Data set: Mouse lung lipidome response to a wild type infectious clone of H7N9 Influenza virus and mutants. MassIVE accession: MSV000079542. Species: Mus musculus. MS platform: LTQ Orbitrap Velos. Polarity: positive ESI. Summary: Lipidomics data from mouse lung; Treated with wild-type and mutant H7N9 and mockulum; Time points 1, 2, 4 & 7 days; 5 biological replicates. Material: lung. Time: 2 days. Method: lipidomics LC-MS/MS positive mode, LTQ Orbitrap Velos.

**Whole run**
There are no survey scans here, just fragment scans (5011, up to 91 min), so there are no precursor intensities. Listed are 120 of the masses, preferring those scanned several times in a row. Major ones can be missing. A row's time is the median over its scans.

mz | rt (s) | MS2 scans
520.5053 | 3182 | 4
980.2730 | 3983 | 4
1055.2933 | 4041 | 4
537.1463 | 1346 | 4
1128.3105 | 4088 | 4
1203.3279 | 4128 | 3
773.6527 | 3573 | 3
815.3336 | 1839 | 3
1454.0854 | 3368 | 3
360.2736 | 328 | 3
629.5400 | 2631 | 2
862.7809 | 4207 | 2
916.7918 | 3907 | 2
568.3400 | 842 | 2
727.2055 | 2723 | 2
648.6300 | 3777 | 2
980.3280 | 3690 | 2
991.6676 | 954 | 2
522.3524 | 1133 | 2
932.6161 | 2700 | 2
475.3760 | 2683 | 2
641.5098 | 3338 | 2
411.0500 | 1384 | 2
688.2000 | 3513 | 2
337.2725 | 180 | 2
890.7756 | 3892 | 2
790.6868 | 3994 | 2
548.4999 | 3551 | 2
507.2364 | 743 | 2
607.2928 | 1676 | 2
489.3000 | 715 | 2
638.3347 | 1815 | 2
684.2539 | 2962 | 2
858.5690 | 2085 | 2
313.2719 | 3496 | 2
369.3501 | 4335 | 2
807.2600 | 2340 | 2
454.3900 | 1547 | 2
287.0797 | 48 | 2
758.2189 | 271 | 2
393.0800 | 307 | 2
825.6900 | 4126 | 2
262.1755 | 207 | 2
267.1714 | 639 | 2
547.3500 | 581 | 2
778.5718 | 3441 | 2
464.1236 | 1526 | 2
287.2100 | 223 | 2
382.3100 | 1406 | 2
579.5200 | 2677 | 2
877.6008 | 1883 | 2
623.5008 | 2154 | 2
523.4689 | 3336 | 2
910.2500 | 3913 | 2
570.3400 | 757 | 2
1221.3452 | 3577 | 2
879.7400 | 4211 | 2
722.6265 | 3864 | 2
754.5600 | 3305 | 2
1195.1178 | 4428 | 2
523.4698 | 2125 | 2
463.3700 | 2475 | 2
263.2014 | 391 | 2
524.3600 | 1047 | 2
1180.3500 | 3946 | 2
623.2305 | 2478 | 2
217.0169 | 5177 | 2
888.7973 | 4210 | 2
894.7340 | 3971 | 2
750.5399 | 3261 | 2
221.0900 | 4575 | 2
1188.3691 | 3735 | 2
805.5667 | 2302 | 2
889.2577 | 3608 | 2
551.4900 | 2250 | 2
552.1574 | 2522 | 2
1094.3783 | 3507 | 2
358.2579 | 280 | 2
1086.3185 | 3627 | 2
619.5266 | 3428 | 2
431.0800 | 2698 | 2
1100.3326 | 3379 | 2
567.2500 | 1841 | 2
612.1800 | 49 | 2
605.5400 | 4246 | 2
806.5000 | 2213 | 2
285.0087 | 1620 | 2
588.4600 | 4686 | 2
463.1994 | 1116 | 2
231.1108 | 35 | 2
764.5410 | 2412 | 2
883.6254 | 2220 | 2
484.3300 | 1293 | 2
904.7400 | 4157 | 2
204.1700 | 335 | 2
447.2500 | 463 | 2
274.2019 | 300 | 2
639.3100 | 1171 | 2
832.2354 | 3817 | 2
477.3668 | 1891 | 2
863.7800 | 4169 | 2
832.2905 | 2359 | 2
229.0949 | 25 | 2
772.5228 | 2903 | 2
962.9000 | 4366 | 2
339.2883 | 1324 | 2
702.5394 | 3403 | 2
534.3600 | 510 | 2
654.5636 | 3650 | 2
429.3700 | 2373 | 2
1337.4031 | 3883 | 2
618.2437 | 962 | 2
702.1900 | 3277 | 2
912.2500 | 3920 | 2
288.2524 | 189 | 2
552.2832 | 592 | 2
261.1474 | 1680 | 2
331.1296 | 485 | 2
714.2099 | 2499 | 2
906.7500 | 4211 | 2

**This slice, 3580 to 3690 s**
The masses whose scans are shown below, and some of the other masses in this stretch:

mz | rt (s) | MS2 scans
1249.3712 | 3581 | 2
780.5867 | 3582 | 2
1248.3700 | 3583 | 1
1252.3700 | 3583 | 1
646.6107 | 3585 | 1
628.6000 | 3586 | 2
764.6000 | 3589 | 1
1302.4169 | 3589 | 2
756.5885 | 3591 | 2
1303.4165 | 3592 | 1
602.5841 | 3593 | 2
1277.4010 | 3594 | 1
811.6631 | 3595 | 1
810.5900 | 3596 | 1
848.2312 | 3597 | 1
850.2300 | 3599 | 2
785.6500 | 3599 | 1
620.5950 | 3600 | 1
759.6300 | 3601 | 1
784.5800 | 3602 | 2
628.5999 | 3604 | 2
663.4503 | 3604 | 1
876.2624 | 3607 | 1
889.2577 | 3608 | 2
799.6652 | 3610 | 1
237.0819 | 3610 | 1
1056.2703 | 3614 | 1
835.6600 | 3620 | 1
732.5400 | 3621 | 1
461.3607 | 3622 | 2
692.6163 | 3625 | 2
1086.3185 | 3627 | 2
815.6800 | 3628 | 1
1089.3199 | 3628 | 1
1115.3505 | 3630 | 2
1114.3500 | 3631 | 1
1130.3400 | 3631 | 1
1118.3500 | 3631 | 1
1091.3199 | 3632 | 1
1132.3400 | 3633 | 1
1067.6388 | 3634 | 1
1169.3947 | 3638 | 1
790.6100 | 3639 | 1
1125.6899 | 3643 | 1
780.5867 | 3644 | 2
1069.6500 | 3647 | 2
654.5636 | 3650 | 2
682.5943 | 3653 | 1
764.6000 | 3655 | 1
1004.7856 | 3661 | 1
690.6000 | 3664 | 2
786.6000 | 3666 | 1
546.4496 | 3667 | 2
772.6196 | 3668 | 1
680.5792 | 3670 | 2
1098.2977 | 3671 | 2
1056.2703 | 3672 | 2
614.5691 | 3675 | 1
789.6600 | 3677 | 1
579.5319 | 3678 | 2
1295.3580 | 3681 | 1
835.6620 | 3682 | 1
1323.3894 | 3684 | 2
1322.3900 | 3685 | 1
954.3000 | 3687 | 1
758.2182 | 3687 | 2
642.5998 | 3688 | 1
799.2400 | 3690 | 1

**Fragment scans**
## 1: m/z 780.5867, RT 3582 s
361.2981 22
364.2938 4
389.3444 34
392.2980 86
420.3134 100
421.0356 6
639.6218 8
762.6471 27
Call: Ion formula probably C45H83NO7P+.

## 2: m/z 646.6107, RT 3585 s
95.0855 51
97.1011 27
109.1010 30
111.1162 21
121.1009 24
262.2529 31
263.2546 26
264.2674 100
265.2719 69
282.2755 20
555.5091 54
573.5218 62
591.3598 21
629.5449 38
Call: A weak lead: Cer 42:3;O2, C42H79NO3, [M+H]+. Estimated probability 0.59.
Fragment ions: 573.5218: C38H69O3+ (C4H11N lost) | 264.2674: C18H34N+ | 262.2529: C18H32N+ | 121.1009: C9H13+ | 111.1162: C8H15+ | 109.1010: C8H13+ | 97.1011: C7H13+ | 95.0855: C7H11+

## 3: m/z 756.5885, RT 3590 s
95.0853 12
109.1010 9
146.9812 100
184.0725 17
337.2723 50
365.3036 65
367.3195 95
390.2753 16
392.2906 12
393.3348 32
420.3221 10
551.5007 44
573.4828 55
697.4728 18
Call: Ion formula probably C43H83NO7P+. Estimated probability 0.69.
Fragment ions: 551.5007: C35H67O4+ | 420.3221: C22H47NO4P+ | 393.3348: C25H45O3+ | 392.2906: C20H43NO4P+ | 390.2753: C20H41NO4P+ | 367.3195: C23H43O3+ | 365.3036: C23H41O3+ | 337.2723: C21H37O3+ | 184.0725: C5H15NO4P+ | 109.1010: C8H13+ | 95.0853: C7H11+

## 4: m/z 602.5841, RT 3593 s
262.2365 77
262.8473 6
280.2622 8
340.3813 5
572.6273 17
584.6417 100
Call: Ion formula C40H76NO2+; adduct and structure open. This scan alone may not settle the call. Much of the strong signal is not assigned to this ion.

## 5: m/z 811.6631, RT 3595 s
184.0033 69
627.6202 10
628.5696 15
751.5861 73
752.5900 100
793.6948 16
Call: A weak lead: SM 42:3;O2, C47H91N2O6P, [M+H]+. This scan alone may not settle the call. Estimated probability 0.68.
Fragment ions: 752.5900: C44H83NO6P+ (C3H9N lost) | 751.5861: C44H82NO6P+•

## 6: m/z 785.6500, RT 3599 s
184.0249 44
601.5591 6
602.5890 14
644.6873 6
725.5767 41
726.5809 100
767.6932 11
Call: A weak lead: SM 40:2;O2, C45H89N2O6P, [M+H]+. This scan alone may not settle the call. Estimated probability 0.69.
Fragment ions: 726.5809: C42H81NO6P+ (C3H9N lost)

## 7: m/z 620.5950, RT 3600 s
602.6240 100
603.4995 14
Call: Reads as inorganic or metal-containing ion. Estimated probability 0.80.

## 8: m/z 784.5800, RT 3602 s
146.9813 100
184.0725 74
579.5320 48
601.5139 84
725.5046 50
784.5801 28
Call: Ion formula probably C42H84NNaO8P+. Estimated probability 0.63. Likely class: Glycerophospholipids.
Fragment ions: 784.5801: precursor | 725.5046: C39H75NaO8P+ (C3H9N lost) | 601.5139: C37H70NaO4+ (C5H14NO4P lost) | 146.9813: C2H5NaO4P+

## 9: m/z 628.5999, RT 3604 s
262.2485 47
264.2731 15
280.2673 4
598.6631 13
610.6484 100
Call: Ion formula C42H78NO2+; adduct and structure open. This scan alone may not settle the call. Much of the strong signal is not assigned to this ion.

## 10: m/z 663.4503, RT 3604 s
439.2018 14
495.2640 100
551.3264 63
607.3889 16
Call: [M+H]+ of C42H63O4P, probably Tris(2,4-di-tert-butylphenyl)phosphate, CC(C)(C)c1ccc(OP(=O)(Oc2ccc(C(C)(C)C)cc2C(C)(C)C)Oc2ccc(C(C)(C)C)cc2C(C)(C)C)c(C(C)(C)C)c1. Estimated probability 0.80. Likely class: Organic phosphoric acids and derivatives.
Candidates for C42H63O4P [M+H]+, with the chance of each: Tris(2,4-di-tert-butylphenyl)phosphate, CC(C)(C)c1ccc(OP(=O)(Oc2ccc(C(C)(C)C)cc2C(C)(C)C)Oc2ccc(C(C)(C)C)cc2C(C)(C)C)c(C(C)(C)C)c1 (0.80) | tris(3,5-ditert-butylphenyl) phosphate, CC(C)(C)c1cc(OP(=O)(Oc2cc(C(C)(C)C)cc(C(C)(C)C)c2)Oc2cc(C(C)(C)C)cc(C(C)(C)C)c2)cc(C(C)(C)C)c1 (0.04) | other (0.16)
Fragment ions: 607.3889: C38H56O4P+ (C4H8 lost) | 551.3264: C34H48O4P+ (C8H16 lost) | 495.2640: C30H40O4P+ (C12H24 lost) | 439.2018: C26H32O4P+

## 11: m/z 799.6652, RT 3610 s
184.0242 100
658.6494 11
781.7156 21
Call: Ion formula C46H92N2O6P+; adduct and structure open. This scan alone may not settle the call.

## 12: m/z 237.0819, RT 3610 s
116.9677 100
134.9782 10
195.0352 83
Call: Reads as inorganic or metal-containing ion. Estimated probability 0.93.

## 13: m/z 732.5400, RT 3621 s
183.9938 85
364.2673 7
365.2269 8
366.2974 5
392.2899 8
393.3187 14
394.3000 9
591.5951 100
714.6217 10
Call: Tentative formulas, best first: C40H80NO6P2+, score 0.16. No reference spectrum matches.

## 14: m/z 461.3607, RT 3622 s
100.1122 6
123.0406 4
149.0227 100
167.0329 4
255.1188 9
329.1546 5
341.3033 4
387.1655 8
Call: C29H49O4+; most likely C29H48O4 as [M+H]+. No structure assigned. Estimated probability 0.88. Likely class: Benzene and substituted derivatives.
Candidates for C29H48O4 [M+H]+, with the chance of each: 1-O-decyl 2-O-undecyl benzene-1,2-dicarboxylate, CCCCCCCCCCCOC(=O)c1ccccc1C(=O)OCCCCCCCCCC (0.16) | 2-henicosoxycarbonylbenzoic acid, CCCCCCCCCCCCCCCCCCCCCOC(=O)c1ccccc1C(=O)O (0.10) | 2-O-heptan-2-yl 1-O-tetradecyl benzene-1,2-dicarboxylate, CCCCCCCCCCCCCCOC(=O)c1ccccc1C(=O)OC(C)CCCCC (0.03) | other (0.71)
Fragment ions: 341.3033: C21H41O3+ (C8H8O lost) | 167.0329: C8H7O4+ | 149.0227: C8H5O3+

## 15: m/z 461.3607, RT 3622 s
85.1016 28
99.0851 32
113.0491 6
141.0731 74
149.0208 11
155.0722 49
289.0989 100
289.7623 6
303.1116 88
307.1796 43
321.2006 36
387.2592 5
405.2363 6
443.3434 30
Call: Ion formula C29H49O4+; adduct and structure open. This scan alone may not settle the call. Much of the strong signal is not assigned to this ion.

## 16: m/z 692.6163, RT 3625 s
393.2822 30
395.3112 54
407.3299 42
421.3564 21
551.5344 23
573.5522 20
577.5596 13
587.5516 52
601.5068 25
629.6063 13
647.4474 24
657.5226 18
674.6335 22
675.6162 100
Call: Ion formula probably C43H82NO5+.

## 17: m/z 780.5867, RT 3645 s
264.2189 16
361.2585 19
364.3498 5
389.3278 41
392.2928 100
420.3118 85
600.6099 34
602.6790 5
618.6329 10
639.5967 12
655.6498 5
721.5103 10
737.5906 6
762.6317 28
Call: Ion formula probably C45H83NO7P+. Estimated probability 0.74. Likely class: Glycerophospholipids. This scan alone may not settle the call.
Fragment ions: 389.3278: C25H43NO2+•

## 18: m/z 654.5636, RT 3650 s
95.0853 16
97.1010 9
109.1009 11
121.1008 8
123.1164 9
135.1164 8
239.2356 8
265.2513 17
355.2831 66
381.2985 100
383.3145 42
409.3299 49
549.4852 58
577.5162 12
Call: Ion formula probably C39H76NO6+.
Fragment ions: 577.5162: C37H69O4+ (C2H7NO2 lost) | 549.4852: C35H65O4+ (C4H11NO2 lost) | 409.3299: C25H45O4+ | 383.3145: C23H43O4+ | 381.2985: C23H41O4+ | 355.2831: C21H39O4+ | 265.2513: C18H33O+ | 239.2356: C16H31O+ | 135.1164: C10H15+ | 123.1164: C9H15+ | 121.1008: C9H13+ | 109.1009: C8H13+ | 97.1010: C7H13+ | 95.0853: C7H11+

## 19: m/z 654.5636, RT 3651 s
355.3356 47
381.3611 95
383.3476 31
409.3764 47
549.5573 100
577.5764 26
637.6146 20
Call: Ion formula C39H76NO6+; adduct and structure open. This scan alone may not settle the call.

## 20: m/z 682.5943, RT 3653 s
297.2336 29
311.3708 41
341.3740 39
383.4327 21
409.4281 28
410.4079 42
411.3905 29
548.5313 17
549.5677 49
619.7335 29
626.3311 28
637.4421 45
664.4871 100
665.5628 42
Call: Ion formula probably C41H80NO6+. This scan alone may not settle the call.

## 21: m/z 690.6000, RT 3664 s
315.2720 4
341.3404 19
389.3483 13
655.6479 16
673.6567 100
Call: Reads as inorganic or metal-containing ion. Estimated probability 0.80.

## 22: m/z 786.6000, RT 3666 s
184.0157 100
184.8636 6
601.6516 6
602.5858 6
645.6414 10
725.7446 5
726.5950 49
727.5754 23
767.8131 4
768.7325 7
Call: Ion formula probably C44H85NO8P+. This scan alone may not settle the call. Estimated probability 0.54.
Fragment ions: 602.5858: C40H76NO2+ (C4H9O6P lost) | 184.0157: C7H7NO3P+

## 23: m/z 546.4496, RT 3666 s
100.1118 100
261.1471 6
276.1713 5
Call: Ion formula probably C34H60NO4+. This scan alone may not settle the call. Estimated probability 0.70.
Fragment ions: 261.1471: C16H21O3+ | 100.1118: C6H14N+

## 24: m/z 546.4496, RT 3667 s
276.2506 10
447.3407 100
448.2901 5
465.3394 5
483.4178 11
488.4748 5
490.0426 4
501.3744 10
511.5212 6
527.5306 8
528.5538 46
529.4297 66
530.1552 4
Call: Ion formula probably C34H60NO4+.

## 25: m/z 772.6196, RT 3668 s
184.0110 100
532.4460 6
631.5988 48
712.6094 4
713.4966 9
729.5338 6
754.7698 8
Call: Ion formula probably C44H87NO7P+. Much of the strong signal is not assigned to this ion.

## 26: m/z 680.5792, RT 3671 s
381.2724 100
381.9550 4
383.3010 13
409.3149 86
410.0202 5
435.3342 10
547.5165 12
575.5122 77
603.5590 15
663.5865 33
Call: Ion formula C41H78NO6+; adduct and structure open. This scan alone may not settle the call.

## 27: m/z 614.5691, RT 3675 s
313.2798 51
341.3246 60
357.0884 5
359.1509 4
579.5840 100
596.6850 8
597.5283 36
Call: Ion formula probably C37H76NO5+. This scan alone may not settle the call.

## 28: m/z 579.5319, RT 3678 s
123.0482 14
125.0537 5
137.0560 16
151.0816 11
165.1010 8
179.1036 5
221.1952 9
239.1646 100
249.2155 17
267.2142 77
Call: Ion formula C37H71O4+; adduct and structure open. This scan alone may not settle the call.

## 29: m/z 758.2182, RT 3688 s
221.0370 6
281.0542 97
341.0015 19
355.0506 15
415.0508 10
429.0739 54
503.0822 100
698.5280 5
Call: Reads as siloxane background ion. This scan alone may not settle the call. Estimated probability 0.93.

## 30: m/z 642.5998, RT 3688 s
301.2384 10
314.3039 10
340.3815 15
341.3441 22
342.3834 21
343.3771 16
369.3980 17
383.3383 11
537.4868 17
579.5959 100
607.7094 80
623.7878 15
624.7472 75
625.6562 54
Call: Ion formula probably C39H80NO5+. Much of the strong signal is not assigned to this ion.

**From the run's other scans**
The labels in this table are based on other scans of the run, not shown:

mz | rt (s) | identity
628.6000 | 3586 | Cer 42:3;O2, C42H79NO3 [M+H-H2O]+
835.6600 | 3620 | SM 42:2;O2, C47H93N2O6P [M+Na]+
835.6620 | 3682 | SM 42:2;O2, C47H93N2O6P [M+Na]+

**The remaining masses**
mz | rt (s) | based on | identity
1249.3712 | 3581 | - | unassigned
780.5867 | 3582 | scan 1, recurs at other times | tentatively C45H83NO7P+ (perhaps background, or a peak's tail)
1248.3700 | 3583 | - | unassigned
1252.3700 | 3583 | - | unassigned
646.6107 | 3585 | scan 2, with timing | probably [M+H]+ of the molecule that gives 628.6000 (Cer 42:3;O2)
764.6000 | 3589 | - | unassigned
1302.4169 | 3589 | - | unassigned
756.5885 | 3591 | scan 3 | tentatively C43H83NO7P+
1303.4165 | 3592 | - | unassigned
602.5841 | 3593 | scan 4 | probably C40H76NO2+ (the spectrum may be mixed)
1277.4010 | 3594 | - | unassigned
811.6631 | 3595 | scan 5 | tentatively SM 42:3;O2, C47H91N2O6P [M+H]+
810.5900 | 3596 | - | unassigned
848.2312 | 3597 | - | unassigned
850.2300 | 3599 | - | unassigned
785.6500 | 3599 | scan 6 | tentatively SM 40:2;O2, C45H89N2O6P [M+H]+
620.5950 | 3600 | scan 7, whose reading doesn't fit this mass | unassigned
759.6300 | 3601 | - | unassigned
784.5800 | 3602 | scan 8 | tentatively C42H84NNaO8P+
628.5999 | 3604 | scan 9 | probably C42H78NO2+ (the spectrum may be mixed)
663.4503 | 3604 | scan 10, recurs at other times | likely Tris(2,4-di-tert-butylphenyl)phosphate, C42H63O4P [M+H]+, usually a lab contaminant (perhaps background, or a peak's tail)
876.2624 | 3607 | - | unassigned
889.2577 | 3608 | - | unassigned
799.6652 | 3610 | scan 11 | probably C46H92N2O6P+
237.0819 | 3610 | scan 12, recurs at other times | probably an inorganic or metal-containing ion (perhaps background, or a peak's tail)
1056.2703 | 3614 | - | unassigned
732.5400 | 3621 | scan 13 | unassigned
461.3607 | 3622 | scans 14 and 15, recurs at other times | probably C29H48O4 [M+H]+ (perhaps background, or a peak's tail)
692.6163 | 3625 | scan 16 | tentatively C43H82NO5+
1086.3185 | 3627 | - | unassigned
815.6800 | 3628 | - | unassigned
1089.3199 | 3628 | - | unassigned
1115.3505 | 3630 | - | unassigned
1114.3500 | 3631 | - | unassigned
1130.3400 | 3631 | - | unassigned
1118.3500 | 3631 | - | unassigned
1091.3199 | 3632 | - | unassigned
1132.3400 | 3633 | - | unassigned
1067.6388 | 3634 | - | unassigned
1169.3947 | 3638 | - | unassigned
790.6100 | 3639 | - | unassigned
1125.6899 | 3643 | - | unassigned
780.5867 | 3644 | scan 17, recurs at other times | tentatively C45H83NO7P+ (perhaps background, or a peak's tail)
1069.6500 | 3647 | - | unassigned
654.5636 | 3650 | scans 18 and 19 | tentatively C39H76NO6+
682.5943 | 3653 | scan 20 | tentatively C41H80NO6+
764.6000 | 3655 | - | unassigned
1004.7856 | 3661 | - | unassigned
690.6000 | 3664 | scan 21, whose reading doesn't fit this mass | unassigned
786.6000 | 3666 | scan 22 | tentatively C44H85NO8P+
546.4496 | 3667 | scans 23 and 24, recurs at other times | tentatively C34H60NO4+ (perhaps background, or a peak's tail)
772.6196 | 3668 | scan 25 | tentatively C44H87NO7P+ (the spectrum may be mixed)
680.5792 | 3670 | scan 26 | probably C41H78NO6+
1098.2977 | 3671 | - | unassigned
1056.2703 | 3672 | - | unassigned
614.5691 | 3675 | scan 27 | tentatively C37H76NO5+
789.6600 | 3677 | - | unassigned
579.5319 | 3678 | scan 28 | probably C37H71O4+
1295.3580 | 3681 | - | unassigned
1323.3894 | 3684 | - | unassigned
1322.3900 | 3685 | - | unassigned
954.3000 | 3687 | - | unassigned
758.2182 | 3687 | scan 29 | probably a siloxane background ion
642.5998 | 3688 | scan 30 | tentatively C39H80NO5+ (the spectrum may be mixed)
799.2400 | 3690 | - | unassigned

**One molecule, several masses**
- At 3586 s, 2 masses probably come from one molecule, Cer 42:3;O2 (C42H79NO3): 628.6000 [M+H-H2O]+ and 646.6107 [M+H]+.